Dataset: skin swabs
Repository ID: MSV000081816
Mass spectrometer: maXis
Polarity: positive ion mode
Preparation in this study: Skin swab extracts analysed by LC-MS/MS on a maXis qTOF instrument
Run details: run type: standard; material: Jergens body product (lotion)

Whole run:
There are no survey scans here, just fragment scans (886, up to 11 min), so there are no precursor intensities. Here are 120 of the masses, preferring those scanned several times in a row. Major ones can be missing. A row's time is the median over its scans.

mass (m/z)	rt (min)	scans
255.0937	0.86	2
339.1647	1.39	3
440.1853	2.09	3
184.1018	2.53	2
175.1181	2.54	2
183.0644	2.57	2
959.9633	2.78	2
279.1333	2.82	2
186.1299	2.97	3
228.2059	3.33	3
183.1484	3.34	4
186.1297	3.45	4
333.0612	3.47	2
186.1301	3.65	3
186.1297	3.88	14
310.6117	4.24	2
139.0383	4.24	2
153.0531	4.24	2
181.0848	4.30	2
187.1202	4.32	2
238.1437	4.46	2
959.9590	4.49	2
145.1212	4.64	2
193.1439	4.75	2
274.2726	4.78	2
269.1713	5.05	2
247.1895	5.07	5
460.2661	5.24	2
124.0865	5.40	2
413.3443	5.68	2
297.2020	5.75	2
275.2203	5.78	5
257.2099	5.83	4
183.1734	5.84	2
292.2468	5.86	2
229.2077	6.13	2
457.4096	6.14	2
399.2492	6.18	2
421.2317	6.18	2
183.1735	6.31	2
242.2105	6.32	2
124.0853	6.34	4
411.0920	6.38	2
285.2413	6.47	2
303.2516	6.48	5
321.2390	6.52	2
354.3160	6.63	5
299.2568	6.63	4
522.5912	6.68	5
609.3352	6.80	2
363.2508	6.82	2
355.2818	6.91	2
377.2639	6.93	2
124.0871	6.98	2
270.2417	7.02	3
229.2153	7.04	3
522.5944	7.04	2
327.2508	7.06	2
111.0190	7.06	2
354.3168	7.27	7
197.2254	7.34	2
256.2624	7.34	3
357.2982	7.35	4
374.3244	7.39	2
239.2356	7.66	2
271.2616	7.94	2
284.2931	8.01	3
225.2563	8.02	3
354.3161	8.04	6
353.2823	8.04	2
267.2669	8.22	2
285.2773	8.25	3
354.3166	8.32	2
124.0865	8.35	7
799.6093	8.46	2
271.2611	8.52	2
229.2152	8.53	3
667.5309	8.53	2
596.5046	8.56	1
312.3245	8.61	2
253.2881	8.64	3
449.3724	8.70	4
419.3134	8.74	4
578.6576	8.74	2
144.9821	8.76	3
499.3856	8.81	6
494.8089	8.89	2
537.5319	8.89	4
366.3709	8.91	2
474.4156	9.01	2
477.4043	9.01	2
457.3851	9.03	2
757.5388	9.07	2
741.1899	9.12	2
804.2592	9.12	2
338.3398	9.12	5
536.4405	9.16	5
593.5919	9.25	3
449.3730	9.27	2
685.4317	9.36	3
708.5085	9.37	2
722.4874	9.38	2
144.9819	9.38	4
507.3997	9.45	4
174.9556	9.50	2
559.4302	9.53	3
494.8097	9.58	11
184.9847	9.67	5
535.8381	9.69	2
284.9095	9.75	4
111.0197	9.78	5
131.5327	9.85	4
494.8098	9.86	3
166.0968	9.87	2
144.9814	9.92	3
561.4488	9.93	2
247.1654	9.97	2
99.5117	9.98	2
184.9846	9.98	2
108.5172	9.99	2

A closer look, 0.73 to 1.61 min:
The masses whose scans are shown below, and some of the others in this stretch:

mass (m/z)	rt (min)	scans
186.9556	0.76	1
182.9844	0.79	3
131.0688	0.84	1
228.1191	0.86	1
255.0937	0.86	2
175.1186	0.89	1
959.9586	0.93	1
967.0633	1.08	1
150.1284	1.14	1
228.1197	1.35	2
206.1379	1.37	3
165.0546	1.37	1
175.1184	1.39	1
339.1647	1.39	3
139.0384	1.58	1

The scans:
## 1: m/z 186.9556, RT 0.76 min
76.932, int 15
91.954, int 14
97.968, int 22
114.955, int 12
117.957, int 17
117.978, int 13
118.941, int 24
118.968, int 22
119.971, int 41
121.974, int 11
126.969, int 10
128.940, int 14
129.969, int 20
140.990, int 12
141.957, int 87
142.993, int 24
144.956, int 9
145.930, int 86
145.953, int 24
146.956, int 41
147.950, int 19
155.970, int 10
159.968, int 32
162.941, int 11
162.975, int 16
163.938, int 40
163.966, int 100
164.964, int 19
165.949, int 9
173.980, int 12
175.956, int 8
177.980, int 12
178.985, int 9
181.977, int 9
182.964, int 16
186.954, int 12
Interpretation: Likely inorganic or metal-containing ion. A better scan would help confirm this. Estimated probability 0.78.

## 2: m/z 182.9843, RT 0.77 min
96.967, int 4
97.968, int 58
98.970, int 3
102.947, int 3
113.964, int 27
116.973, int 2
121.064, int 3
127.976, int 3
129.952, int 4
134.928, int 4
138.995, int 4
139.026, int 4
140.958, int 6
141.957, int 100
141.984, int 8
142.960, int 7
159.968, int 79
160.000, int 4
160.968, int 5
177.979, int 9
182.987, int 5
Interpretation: Likely inorganic or metal-containing ion. Estimated probability 0.80.

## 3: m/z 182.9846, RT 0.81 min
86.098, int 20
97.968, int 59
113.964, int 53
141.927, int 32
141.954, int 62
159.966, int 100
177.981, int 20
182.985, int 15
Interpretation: Likely inorganic or metal-containing ion. Estimated probability 0.80.

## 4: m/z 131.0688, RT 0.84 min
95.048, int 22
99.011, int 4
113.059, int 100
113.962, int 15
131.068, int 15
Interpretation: C6H11O3+; most likely C6H10O3 as [M+H]+. No structure assigned. Estimated probability 0.81.
Peaks:
  113.059 C6H9O2+ (loss of H2O)
  95.048 C6H7O+ (loss of 2 H2O)

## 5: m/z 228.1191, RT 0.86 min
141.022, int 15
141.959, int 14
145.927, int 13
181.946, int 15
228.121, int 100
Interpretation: Ion formula probably C9H19NNaO4+. This ion alone may not settle the call.

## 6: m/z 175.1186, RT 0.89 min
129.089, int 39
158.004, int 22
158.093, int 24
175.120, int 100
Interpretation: [M+H]+ of C6H14N4O2; best candidate, uncertain: Arginine, NC(N)=NCCCC(N)C(=O)O. A better scan would help confirm this. Estimated probability 0.61.
Peaks:
  175.120 C6H15N4O2+ (precursor)
  158.093 C6H12N3O2+ (loss of NH3)
Ranked candidates for C6H14N4O2 [M+H]+:
  Arginine, NC(N)=NCCCC(N)C(=O)O: 61%
  other: 39%

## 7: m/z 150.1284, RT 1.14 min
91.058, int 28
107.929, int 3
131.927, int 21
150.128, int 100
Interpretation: Ion formula probably C10H16N+.

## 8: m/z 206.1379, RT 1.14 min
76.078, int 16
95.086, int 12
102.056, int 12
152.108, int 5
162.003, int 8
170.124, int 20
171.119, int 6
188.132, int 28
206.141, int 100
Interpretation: Mass differences fit 3 H2O to 152.108. Fragments with one fitting formula: 102.056 C4H8NO2+.

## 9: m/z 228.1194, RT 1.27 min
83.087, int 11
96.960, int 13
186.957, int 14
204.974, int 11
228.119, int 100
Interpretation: Composition C9H19NNaO4+; not identified further. This ion alone may not settle the call.

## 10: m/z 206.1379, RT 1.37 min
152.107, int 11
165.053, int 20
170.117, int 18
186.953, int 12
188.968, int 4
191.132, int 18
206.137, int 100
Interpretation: Composition C9H20NO4+; not identified further. A better scan would help confirm this.

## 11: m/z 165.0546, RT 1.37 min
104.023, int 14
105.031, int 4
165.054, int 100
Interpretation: Ion formula probably C9H9O3+. A better scan would help confirm this.

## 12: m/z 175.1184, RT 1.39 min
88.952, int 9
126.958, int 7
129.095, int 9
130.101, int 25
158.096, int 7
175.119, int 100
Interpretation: Ion formula probably C6H15N4O2+.

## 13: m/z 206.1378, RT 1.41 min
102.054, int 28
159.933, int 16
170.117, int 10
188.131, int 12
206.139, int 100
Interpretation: C9H20NO4+; most likely C9H19NO4 as [M+H]+. No structure assigned. Estimated probability 0.90.
Peaks:
  206.139 C9H20NO4+ (precursor)
  170.117 C9H16NO2+ (loss of 2 H2O)
  102.054 C4H8NO2+
Ranked candidates for C9H19NO4 [M+H]+:
  Dexpanthenol, CC(C)(CO)C(O)C(=O)NCCCO: 41%
  other: 59%

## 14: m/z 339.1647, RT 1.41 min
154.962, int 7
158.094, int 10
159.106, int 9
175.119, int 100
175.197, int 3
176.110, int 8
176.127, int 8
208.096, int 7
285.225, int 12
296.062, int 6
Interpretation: Ion formula probably C15H23N4O5+. Estimated probability 0.58.
Peaks:
  208.096 C11H14NO3+
  176.127 C8H18NO3+
  175.119 C6H15N4O2+

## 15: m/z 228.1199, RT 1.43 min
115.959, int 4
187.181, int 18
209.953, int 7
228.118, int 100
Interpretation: Composition C9H19NNaO4+; not identified further. This ion alone may not settle the call.

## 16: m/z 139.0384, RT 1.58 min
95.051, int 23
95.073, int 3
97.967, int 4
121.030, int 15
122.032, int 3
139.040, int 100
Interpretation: Composition C7H7O3+; not identified further. A better scan would help confirm this.

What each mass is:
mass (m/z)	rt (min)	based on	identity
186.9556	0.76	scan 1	probably an inorganic or metal-containing ion
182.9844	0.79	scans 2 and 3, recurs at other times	probably an inorganic or metal-containing ion (perhaps background, or a peak's tail)
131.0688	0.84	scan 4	probably C6H10O3 [M+H]+
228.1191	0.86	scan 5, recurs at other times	tentatively C9H19NNaO4+ (perhaps background, or a peak's tail)
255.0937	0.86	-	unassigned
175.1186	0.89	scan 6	tentatively Arginine, C6H14N4O2 [M+H]+
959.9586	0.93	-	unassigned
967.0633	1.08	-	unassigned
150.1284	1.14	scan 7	tentatively C10H16N+
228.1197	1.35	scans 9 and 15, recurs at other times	probably C9H19NNaO4+ (perhaps background, or a peak's tail)
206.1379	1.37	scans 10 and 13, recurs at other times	probably C9H19NO4 [M+H]+ (perhaps background, or a peak's tail)
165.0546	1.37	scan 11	tentatively C9H9O3+
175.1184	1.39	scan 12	tentatively C6H15N4O2+
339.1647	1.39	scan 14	tentatively C15H23N4O5+
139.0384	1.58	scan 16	probably C7H7O3+